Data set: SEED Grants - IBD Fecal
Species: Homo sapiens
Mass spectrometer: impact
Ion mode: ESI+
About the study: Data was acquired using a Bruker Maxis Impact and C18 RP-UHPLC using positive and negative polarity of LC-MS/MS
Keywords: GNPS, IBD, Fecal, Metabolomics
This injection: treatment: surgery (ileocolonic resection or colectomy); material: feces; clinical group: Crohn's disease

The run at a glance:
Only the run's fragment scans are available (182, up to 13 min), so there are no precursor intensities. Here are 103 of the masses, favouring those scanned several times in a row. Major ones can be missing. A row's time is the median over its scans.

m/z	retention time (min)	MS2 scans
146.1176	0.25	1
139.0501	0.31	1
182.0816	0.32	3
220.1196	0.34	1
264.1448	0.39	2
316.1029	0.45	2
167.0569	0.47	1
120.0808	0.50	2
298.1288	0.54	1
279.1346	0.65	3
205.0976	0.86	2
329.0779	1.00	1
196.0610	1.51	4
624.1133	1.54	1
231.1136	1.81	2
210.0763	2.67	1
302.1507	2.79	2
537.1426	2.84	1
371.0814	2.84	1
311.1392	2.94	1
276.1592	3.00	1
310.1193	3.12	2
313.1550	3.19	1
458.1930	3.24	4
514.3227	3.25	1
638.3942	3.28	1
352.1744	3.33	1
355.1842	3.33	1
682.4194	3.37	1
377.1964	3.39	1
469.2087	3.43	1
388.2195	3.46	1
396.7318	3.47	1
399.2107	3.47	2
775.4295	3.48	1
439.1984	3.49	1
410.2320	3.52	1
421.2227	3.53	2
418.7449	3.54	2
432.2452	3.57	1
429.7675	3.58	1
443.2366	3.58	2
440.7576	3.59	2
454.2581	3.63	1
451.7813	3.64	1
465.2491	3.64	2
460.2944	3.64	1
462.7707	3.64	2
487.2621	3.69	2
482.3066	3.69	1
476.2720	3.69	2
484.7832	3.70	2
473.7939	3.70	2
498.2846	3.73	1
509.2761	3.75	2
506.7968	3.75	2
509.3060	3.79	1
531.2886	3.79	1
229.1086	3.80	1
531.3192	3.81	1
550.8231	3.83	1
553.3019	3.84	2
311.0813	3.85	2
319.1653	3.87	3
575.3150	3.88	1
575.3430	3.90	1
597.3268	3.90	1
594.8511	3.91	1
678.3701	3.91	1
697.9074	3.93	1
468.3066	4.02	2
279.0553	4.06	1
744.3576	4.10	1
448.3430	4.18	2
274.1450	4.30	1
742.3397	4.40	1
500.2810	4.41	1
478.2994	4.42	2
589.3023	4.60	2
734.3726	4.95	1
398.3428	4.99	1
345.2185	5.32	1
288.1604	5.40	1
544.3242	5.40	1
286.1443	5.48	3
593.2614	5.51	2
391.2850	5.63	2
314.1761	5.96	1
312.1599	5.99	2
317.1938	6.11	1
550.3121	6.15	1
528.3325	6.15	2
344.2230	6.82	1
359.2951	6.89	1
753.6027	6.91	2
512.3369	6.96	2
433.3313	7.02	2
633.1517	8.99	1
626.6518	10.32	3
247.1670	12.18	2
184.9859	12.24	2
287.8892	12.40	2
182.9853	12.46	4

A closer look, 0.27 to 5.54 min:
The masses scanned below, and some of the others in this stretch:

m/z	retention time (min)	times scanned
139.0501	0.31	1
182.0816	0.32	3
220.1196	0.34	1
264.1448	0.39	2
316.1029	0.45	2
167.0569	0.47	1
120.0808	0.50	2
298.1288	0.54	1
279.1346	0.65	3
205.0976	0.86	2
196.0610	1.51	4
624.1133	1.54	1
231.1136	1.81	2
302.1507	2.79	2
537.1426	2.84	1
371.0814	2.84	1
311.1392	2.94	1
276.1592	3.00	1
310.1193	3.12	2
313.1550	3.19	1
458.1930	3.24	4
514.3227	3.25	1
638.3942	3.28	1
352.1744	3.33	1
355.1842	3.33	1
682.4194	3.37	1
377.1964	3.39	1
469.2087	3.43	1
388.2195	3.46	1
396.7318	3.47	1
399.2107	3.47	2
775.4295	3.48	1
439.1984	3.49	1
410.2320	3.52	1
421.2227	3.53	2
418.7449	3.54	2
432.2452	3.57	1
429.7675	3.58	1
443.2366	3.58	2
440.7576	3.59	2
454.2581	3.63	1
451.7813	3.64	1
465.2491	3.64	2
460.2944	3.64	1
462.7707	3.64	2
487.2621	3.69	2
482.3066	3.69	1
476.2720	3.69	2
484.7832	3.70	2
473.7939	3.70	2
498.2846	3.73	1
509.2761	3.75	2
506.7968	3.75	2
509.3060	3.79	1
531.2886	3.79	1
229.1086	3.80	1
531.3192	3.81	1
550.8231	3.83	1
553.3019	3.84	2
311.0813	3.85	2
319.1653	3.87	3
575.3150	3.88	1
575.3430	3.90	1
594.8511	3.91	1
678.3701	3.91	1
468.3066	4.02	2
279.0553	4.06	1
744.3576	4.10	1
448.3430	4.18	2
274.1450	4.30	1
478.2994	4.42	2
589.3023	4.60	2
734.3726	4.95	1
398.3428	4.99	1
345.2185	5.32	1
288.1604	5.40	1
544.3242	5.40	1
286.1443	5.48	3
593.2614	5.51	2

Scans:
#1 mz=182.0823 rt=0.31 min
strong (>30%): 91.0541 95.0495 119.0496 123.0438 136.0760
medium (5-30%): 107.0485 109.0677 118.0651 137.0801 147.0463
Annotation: [M+H]+, C9H11NO3, NC(Cc1ccc(O)cc1)C(=O)O, Tyrosine [level 2].
Fragment ions: 136.0760: C8H10NO+ tyrosine immonium; 123.0438: C7H7O2+ (loss of C2H5NO); 119.0496: C8H7O+ (loss of CH5NO2); 118.0651: C8H8N+ (loss of CH2O2 + H2O); 107.0485: C7H7O+ hydroxybenzyl; 95.0495: C6H7O+ (loss of C3H5NO2); 91.0541: C7H7+ benzyl/tropylium

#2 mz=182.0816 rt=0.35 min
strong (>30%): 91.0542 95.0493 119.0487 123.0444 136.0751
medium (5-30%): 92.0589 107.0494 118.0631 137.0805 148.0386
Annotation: Level 2: Tyrosine | C9H11NO3 | [M+H]+ | c1cc(CC(N)C(=O)O)ccc1O.
Fragment ions: 136.0751: C8H10NO+ tyrosine immonium; 123.0444: C7H7O2+ (loss of C2H5NO); 119.0487: C8H7O+ (loss of CH5NO2); 107.0494: C7H7O+ hydroxybenzyl; 95.0493: C6H7O+ (loss of C3H5NO2); 91.0542: C7H7+ benzyl/tropylium

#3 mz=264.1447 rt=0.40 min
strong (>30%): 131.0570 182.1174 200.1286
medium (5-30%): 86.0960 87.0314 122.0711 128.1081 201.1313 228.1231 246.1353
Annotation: C11H22NO6+; most likely C11H21NO6 as [M+H]+. No structure assigned.
Fragment ions: 228.1231: C11H18NO4+ (loss of 2 H2O); 200.1286: C10H18NO3+ (loss of CH2O2 + H2O); 182.1174: C10H16NO2+; 86.0960: C5H12N+ (loss of C6H10O6)
Structure candidates for C11H21NO6 [M+H]+, most likely first: CC(C)CC(NCC(=O)C(O)C(O)CO)C(=O)O: 0.19; CC(C)CC(NCC1(O)OCC(O)C1O)C(=O)O (in silico): 0.16; other: 0.65

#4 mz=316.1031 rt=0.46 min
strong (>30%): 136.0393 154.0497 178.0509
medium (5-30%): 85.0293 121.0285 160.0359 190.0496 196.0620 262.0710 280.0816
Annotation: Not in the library, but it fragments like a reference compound (O=C(O)c1cccc(O)c1NCC(O)C(O)C(O)CO) offset by +27.9949 = +CO. That gives C13H17NO8 ([M+H]+). The formula is firmer than the structure.
Fragment ions: 280.0816: C13H14NO6+ (loss of 2 H2O); 262.0710: C13H12NO5+ (loss of 3 H2O); 190.0496: C10H8NO3+; 178.0509: C9H8NO3+ (loss of C4H10O5); 154.0497: C7H8NO3+ (loss of C6H10O5); 136.0393: C7H6NO2+ (loss of C6H12O6); 85.0293: C4H5O2+

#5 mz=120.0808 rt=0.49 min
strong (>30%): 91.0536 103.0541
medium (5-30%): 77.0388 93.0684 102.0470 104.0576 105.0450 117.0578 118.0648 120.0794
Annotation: Ion formula C8H10N+; adduct and structure open.
Fragment ions: 120.0794: C8H10N+ precursor; 103.0541: C8H7+ (loss of NH3); 91.0536: C7H7+ (loss of CH3N); 77.0388: C6H5+ (loss of C2H5N)

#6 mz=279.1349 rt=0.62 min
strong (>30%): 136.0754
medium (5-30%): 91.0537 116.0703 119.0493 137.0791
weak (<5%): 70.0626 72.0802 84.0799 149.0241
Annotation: Putatively tyrosyl-proline (C14H18N2O4, [M+H]+): NC(Cc1ccc(O)cc1)C(=O)N1CCCC1C(=O)O.
Fragment ions: 136.0754: C8H10NO+ tyrosine immonium; 119.0493: C8H7O+ (loss of C6H12N2O3); 116.0703: C5H10NO2+ (loss of C9H9NO2); 91.0537: C7H7+ benzyl/tropylium

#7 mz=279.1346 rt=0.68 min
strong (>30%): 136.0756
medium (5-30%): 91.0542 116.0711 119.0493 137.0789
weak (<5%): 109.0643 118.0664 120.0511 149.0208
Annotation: [M+H]+ of C14H18N2O4: tyrosyl-proline, NC(Cc1ccc(O)cc1)C(=O)N1CCCC1C(=O)O, or an isomer much like it.
Fragment ions: 136.0756: C8H10NO+ (loss of C6H9NO3); 119.0493: C8H7O+ (loss of C6H12N2O3); 116.0711: C5H10NO2+ (loss of C9H9NO2); 91.0542: C7H7+ (loss of C7H12N2O4)

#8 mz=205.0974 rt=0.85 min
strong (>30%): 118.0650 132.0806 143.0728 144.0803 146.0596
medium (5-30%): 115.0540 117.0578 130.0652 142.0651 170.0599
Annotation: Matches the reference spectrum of Tryptophan. Formula C11H12N2O2, ion [M+H]+, structure NC(Cc1c[nH]c2ccccc12)C(=O)O.
Fragment ions: 170.0599: C11H8NO+ (loss of H2O + NH3); 146.0596: C9H8NO+ (loss of C2H5NO); 144.0803: C10H10N+ (loss of CH3NO2); 143.0728: C10H9N+•; 142.0651: C10H8N+ (loss of CH5NO2); 132.0806: C9H10N+ (loss of C2H3NO2); 130.0652: C9H8N+ indolylmethyl (quinolinium); 118.0650: C8H8N+ (loss of C3H5NO2); 117.0578: C8H7N+•; 115.0540: C9H7+ (loss of C2H6N2O2)

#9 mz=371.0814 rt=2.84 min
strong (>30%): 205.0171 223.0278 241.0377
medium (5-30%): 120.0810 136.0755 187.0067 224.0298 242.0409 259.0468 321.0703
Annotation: Likely metal adduct ion.

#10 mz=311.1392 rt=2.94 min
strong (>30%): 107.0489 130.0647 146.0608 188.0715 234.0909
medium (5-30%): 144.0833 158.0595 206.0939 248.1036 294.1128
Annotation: Tentatively O=C(O)C(Cc1c[nH]c2ccccc12)NCc1ccc(O)cc1 or a related isomer (C18H18N2O3, [M+H]+).
Fragment ions: 294.1128: C18H16NO3+ (loss of NH3); 234.0909: C16H12NO+ (loss of C2H7NO2); 206.0939: C12H14O3+•; 188.0715: C11H10NO2+ (loss of C7H9NO); 158.0595: C10H8NO+ (loss of C8H11NO2); 146.0608: C9H8NO+ (loss of C9H11NO2); 130.0647: C9H8N+ (loss of C9H11NO3); 107.0489: C7H7O+
Structure candidates for C18H18N2O3 [M+H]+, most likely first: O=C(O)C(Cc1c[nH]c2ccccc12)NCc1ccc(O)cc1: 0.28; O=C(O)C(Cc1c[nH]c2ccccc12)NCc1ccccc1O: 0.04; other: 0.68

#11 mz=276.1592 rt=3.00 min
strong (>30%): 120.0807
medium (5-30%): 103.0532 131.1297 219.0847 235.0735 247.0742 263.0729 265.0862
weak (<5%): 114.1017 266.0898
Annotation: By mass alone: 131.1297 C5H15N4+, 120.0807 C8H10N+. Commonly read as 120.0807 (phenylalanine immonium), though other structures fit. Ranked ion formulas (unconfirmed): C16H22NO3+, score 0.47.

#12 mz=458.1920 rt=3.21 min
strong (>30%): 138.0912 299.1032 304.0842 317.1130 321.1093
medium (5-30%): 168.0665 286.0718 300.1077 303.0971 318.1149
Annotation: Ion formula probably C23H28N3O7+.
Fragment ions: 321.1093: C15H17N2O6+ (loss of C8H11NO); 317.1130: C16H17N2O5+ (loss of C7H11NO2); 303.0971: C15H15N2O5+ (loss of C8H13NO2); 299.1032: C16H15N2O4+ (loss of C7H13NO3); 286.0718: C15H12NO5+ (loss of C8H16N2O2); 168.0665: C8H10NO3+; 138.0912: C8H12NO+

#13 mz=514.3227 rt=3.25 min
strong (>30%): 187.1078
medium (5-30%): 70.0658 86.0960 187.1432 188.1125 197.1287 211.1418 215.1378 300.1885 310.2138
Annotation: Ion formula probably C24H44N5O7+.
Fragment ions: 300.1885: C9H26N5O6+; 197.1287: C10H17N2O2+; 187.1432: C9H19N2O2+; 187.1078: C8H15N2O3+; 86.0960: C5H12N+; 70.0658: C4H8N+

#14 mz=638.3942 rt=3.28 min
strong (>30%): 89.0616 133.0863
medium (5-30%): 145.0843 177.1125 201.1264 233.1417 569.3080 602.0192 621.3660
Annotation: C27H60NO15+; most likely C27H56O15 as [M+NH4]+. No structure assigned. This scan alone may not settle the call.
Fragment ions: 621.3660: C27H57O15+ (loss of NH3); 233.1417: C14H19NO2+•; 201.1264: C14H17O+; 177.1125: C8H17O4+; 133.0863: C6H13O3+
Structure candidates for C27H56O15 [M+NH4]+, most likely first: OCCOCCOCCOCCOCCOCCOCCOCCOCCOCCOCCOCOCCOCCO: 0.09; OCCOCCOCCOCCOCCOCCOCC(O)COCCOCCOCCOCCOCCOCCO (in silico): 0.08; other: 0.83

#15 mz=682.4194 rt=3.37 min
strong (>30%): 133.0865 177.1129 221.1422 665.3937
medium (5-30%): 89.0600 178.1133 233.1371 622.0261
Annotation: Ion formula probably C29H64NO16+.
Fragment ions: 665.3937: C29H61O16+ (loss of NH3); 233.1371: C11H21O5+; 221.1422: C13H19NO2+•; 177.1129: C8H17O4+; 133.0865: C6H13O3+; 89.0600: C4H9O2+

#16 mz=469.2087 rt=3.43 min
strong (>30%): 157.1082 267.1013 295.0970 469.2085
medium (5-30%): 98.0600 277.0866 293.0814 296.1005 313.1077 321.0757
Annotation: C24H29N4O6+; most likely C24H28N4O6 as [M+H]+. No structure assigned.
Fragment ions: 469.2085: C24H29N4O6+ precursor; 321.0757: C19H13O5+ (loss of C5H16N4O); 313.1077: C18H17O5+ (loss of C6H12N4O); 295.0970: C18H15O4+ (loss of C6H14N4O2); 293.0814: C18H13O4+ (loss of C6H16N4O2); 277.0866: C18H13O3+ (loss of C6H16N4O3); 267.1013: C17H15O3+; 157.1082: C6H13N4O+; 98.0600: C5H8NO+

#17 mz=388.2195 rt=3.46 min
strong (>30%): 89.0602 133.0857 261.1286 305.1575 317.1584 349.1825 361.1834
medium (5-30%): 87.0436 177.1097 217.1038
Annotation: By mass alone: 89.0602 C4H9O2+, 87.0436 C4H7O2+. Commonly read as 89.0602 (polyethylene glycol unit), though other structures fit.

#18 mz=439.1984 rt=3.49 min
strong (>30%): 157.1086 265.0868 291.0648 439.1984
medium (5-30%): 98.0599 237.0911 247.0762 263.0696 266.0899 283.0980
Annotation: Tentatively NC(N)=NCCCCNC(=O)C1c2cc(C=CC(=O)O)ccc2OC1c1ccc(O)cc1 or a related isomer (C23H26N4O5, [M+H]+).
Fragment ions: 439.1984: C23H27N4O5+ precursor; 291.0648: C18H11O4+ (loss of C5H16N4O); 283.0980: C17H15O4+ (loss of C6H12N4O); 265.0868: C17H13O3+ (loss of C6H14N4O2); 263.0696: C17H11O3+ (loss of C6H16N4O2); 247.0762: C17H11O2+ (loss of C6H16N4O3); 237.0911: C16H13O2+; 157.1086: C6H13N4O+; 98.0599: C5H8NO+
Structure candidates for C23H26N4O5 [M+H]+, most likely first: NC(N)=NCCCCNC(=O)C1c2cc(C=CC(=O)O)ccc2OC1c1ccc(O)cc1: 0.38; NC(N)=NCCCCNC(=O)C=Cc1ccc2c(c1)C(C(=O)O)C(c1ccc(O)cc1)O2: 0.07; N=C(N)NCCCCNC(=O)C1C(=Cc2ccc(O)cc2)C(=O)OC1c1ccc(O)cc1 (in silico): 0.03; other: 0.52

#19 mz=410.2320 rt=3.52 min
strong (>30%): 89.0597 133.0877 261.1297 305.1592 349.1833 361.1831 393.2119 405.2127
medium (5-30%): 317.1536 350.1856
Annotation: By mass alone: 89.0597 C4H9O2+. Commonly read as 89.0597 (polyethylene glycol unit), though other structures fit.

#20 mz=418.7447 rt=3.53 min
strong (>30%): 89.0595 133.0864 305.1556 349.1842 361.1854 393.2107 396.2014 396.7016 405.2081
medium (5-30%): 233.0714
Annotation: By mass alone: 133.0864 C6H13O3+, 89.0595 C4H9O2+. Commonly read as 133.0864 (polyethylene glycol unit), 89.0595 (polyethylene glycol unit), though other structures fit.

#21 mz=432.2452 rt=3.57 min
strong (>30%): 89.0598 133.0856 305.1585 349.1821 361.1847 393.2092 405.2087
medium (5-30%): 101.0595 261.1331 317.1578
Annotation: By mass alone: 89.0598 C4H9O2+. Commonly read as 89.0598 (polyethylene glycol unit), though other structures fit.

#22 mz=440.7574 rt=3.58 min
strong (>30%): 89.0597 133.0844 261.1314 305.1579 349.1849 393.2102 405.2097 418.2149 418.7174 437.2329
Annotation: By mass alone: 89.0597 C4H9O2+. Commonly read as 89.0597 (polyethylene glycol unit), though other structures fit.

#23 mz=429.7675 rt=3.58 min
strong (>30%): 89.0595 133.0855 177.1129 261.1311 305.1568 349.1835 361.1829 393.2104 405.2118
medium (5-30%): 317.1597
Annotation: By mass alone: 89.0595 C4H9O2+. Commonly read as 89.0595 (polyethylene glycol unit), though other structures fit.

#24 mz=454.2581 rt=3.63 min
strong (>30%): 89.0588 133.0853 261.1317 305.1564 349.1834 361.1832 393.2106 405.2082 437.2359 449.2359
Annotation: By mass alone: 89.0588 C4H9O2+. Commonly read as 89.0588 (polyethylene glycol unit), though other structures fit.

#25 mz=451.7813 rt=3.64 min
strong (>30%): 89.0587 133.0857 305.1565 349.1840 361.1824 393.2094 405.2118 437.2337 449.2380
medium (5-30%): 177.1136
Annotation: By mass alone: 89.0587 C4H9O2+. Commonly read as 89.0587 (polyethylene glycol unit), though other structures fit.

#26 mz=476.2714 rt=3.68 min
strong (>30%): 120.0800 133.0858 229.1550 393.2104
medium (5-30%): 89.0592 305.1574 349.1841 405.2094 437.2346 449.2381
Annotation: By mass alone: 120.0800 C8H10N+, 89.0592 C4H9O2+. Commonly read as 120.0800 (phenylalanine immonium), 89.0592 (polyethylene glycol unit), though other structures fit.

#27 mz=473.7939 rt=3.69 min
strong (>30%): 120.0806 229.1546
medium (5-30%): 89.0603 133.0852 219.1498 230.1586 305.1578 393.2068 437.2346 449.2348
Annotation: By mass alone: 120.0806 C8H10N+, 89.0603 C4H9O2+. Commonly read as 120.0806 (phenylalanine immonium), though other structures fit.

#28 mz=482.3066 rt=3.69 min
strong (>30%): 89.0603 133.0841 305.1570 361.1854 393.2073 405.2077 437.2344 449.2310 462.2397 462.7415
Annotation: By mass alone: 89.0603 C4H9O2+. Commonly read as 89.0603 (polyethylene glycol unit), though other structures fit.

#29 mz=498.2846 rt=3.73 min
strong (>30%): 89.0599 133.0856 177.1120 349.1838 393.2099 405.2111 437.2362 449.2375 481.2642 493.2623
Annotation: By mass alone: 89.0599 C4H9O2+. Commonly read as 89.0599 (polyethylene glycol unit), though other structures fit.

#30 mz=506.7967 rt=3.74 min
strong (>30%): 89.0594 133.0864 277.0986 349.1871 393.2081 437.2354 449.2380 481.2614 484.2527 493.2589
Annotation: By mass alone: 133.0864 C6H13O3+, 89.0594 C4H9O2+. Commonly read as 133.0864 (polyethylene glycol unit), 89.0594 (polyethylene glycol unit), though other structures fit.

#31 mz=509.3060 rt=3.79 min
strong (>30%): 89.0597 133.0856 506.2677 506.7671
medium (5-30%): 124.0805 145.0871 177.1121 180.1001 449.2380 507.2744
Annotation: By mass alone: 89.0597 C4H9O2+. Commonly read as 89.0597 (polyethylene glycol unit), though other structures fit.

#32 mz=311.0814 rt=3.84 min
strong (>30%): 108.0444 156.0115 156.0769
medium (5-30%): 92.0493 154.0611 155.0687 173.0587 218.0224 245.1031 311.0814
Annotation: [M+H]+ of C12H14N4O4S, probably Sulfadimethoxine, COc1cc(NS(=O)(=O)c2ccc(N)cc2)nc(OC)n1.
Fragment ions: 311.0814: C12H15N4O4S+ precursor; 245.1031: C12H13N4O2+ (loss of H2O2S); 218.0224: C6H8N3O4S+ (loss of C6H7N); 156.0769: C6H10N3O2+ (loss of C6H5NO2S); 156.0115: C6H6NO2S+ (loss of C6H9N3O2); 154.0611: C6H8N3O2+ (loss of C6H7NO2S); 108.0444: C6H6NO+; 92.0493: C6H6N+
Structure candidates for C12H14N4O4S [M+H]+, most likely first: Sulfadimethoxine, COc1cc(NS(=O)(=O)c2ccc(N)cc2)nc(OC)n1: 0.79; sulphamoprine, COc1cc(OC)nc(NS(=O)(=O)c2ccc(N)cc2)n1: 0.09; Sulfadoxine, COc1ncnc(NS(=O)(=O)c2ccc(N)cc2)c1OC: 0.05; other: 0.07

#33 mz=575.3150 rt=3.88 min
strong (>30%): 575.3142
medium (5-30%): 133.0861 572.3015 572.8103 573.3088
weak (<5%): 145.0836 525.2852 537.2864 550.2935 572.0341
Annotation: By mass alone: 133.0861 C6H13O3+. Commonly read as 133.0861 (polyethylene glycol unit), though other structures fit.

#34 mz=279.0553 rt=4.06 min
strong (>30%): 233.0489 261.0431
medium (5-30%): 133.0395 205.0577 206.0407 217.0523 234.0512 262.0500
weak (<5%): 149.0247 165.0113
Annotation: C11H11N4O3S+; most likely C11H10N4O3S as [M+H]+. No structure assigned.
Fragment ions: 261.0431: C11H9N4O2S+ (loss of H2O); 233.0489: C10H9N4OS+ (loss of CH2O2); 165.0113: C7H5N2OS+ (loss of C4H6N2O2); 133.0395: C7H5N2O+ (loss of C4H6N2O2S)

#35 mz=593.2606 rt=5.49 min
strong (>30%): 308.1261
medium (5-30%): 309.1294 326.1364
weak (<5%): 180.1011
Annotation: Ion formula C34H38N2NaO6+; adduct and structure open. This scan alone may not settle the call.
Fragment ions: 326.1364: C17H21NNaO4+; 308.1261: C17H19NNaO3+

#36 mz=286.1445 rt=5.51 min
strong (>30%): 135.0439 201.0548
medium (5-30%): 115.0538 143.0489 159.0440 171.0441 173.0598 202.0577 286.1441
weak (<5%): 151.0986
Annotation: Piperine, C17H19NO3, [M+H]+, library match (level 2). SMILES O=C(C=CC=Cc1ccc2c(c1)OCO2)N1CCCCC1.
Fragment ions: 286.1441: C17H20NO3+ precursor; 201.0548: C12H9O3+ (loss of C5H11N); 173.0598: C11H9O2+ (loss of C6H11NO); 171.0441: C11H7O2+ (loss of C6H13NO); 159.0440: C10H7O2+ (loss of C7H13NO); 143.0489: C10H7O+ (loss of C7H13NO2); 135.0439: C8H7O2+ (loss of C9H13NO); 115.0538: C9H7+ (loss of C8H13NO3)

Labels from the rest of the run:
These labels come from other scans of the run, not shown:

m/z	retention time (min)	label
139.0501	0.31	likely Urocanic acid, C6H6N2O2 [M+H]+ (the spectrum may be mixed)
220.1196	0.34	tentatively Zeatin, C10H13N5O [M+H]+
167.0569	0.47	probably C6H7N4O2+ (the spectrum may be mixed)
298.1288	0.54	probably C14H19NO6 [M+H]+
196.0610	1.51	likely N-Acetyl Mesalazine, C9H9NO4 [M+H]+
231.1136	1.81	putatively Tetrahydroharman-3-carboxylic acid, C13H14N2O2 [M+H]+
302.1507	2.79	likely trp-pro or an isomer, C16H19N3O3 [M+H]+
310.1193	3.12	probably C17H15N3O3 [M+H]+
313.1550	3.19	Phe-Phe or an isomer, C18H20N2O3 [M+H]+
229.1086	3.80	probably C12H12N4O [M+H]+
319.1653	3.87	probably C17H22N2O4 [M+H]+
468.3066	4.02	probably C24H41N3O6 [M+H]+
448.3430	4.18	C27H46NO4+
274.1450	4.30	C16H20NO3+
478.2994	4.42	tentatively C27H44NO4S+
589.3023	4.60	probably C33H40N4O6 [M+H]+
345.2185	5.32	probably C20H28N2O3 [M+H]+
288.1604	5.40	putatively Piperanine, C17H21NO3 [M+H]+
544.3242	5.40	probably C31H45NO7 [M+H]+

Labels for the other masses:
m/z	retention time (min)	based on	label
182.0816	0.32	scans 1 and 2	putatively Tyrosine, C9H11NO3 [M+H]+
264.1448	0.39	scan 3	probably C11H21NO6 [M+H]+
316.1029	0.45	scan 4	probably C13H17NO8 [M+H]+
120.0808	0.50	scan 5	C8H10N+
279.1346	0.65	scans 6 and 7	putatively tyrosyl-proline, C14H18N2O4 [M+H]+
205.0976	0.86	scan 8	putatively Tryptophan, C11H12N2O2 [M+H]+
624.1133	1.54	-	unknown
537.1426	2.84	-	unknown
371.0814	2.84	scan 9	probably a metal adduct ion
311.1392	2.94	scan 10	tentatively O=C(O)C(Cc1c[nH]c2ccccc12)NCc1ccc(O)cc1 or an isomer, C18H18N2O3 [M+H]+
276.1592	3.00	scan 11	unknown
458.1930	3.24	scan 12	tentatively C23H28N3O7+
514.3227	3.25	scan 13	tentatively C24H44N5O7+
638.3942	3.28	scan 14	probably C27H56O15 [M+NH4]+
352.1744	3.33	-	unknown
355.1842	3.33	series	likely a PEG-type polymer or detergent, one of a series with steps of C2H4O
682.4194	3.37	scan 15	tentatively C29H64NO16+
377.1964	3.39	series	likely a PEG-type polymer or detergent, one of a series with steps of C2H4O
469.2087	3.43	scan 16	probably C24H28N4O6 [M+H]+
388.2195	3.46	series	likely a PEG-type polymer or detergent, one of a series with steps of C2H4O
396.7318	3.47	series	likely a PEG-type polymer or detergent, one of a series with steps of C2H4O
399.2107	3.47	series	likely a PEG-type polymer or detergent, one of a series with steps of C2H4O
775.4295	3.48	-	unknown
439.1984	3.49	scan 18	tentatively NC(N)=NCCCCNC(=O)C1c2cc(C=CC(=O)O)ccc2OC1c1ccc(O)cc1 or an isomer, C23H26N4O5 [M+H]+
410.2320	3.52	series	likely a PEG-type polymer or detergent, one of a series with steps of C2H4O
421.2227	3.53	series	likely a PEG-type polymer or detergent, one of a series with steps of C2H4O
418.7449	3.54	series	likely a PEG-type polymer or detergent, one of a series with steps of C2H4O
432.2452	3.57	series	likely a PEG-type polymer or detergent, one of a series with steps of C2H4O
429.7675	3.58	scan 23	unknown
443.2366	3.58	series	likely a PEG-type polymer or detergent, one of a series with steps of C2H4O
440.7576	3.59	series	likely a PEG-type polymer or detergent, one of a series with steps of C2H4O
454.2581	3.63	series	likely a PEG-type polymer or detergent, one of a series with steps of C2H4O
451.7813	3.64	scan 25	unknown
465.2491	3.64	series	likely a PEG-type polymer or detergent, one of a series with steps of C2H4O
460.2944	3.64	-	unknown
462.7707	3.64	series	likely a PEG-type polymer or detergent, one of a series with steps of C2H4O
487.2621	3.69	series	likely a PEG-type polymer or detergent, one of a series with steps of C2H4O
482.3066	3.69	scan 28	unknown
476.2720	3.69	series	likely a PEG-type polymer or detergent, one of a series with steps of C2H4O
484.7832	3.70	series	likely a PEG-type polymer or detergent, one of a series with steps of C2H4O
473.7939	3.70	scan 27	unknown
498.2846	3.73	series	likely a PEG-type polymer or detergent, one of a series with steps of C2H4O
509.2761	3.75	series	likely a PEG-type polymer or detergent, one of a series with steps of C2H4O
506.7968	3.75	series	likely a PEG-type polymer or detergent, one of a series with steps of C2H4O
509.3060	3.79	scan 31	unknown
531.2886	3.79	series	likely a PEG-type polymer or detergent, one of a series with steps of C2H4O
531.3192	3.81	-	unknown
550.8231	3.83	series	likely a PEG-type polymer or detergent, one of a series with steps of C2H4O
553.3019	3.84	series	likely a PEG-type polymer or detergent, one of a series with steps of C2H4O
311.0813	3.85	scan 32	likely Sulfadimethoxine, C12H14N4O4S [M+H]+, often an added standard
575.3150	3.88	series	likely a PEG-type polymer or detergent, one of a series with steps of C2H4O
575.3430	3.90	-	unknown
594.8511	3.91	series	likely a PEG-type polymer or detergent, one of a series with steps of C2H4O
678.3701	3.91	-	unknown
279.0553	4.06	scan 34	probably C11H10N4O3S [M+H]+
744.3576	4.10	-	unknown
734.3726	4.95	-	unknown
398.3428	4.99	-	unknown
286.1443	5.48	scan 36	putatively Piperine, C17H19NO3 [M+H]+
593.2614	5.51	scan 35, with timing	probably [2M+Na]+ of the molecule that gives 286.1443 (putatively Piperine)

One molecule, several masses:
- At 5.48 min, 2 masses probably come from one molecule, putatively Piperine (C17H19NO3): 286.1443 [M+H]+ and 593.2614 [2M+Na]+.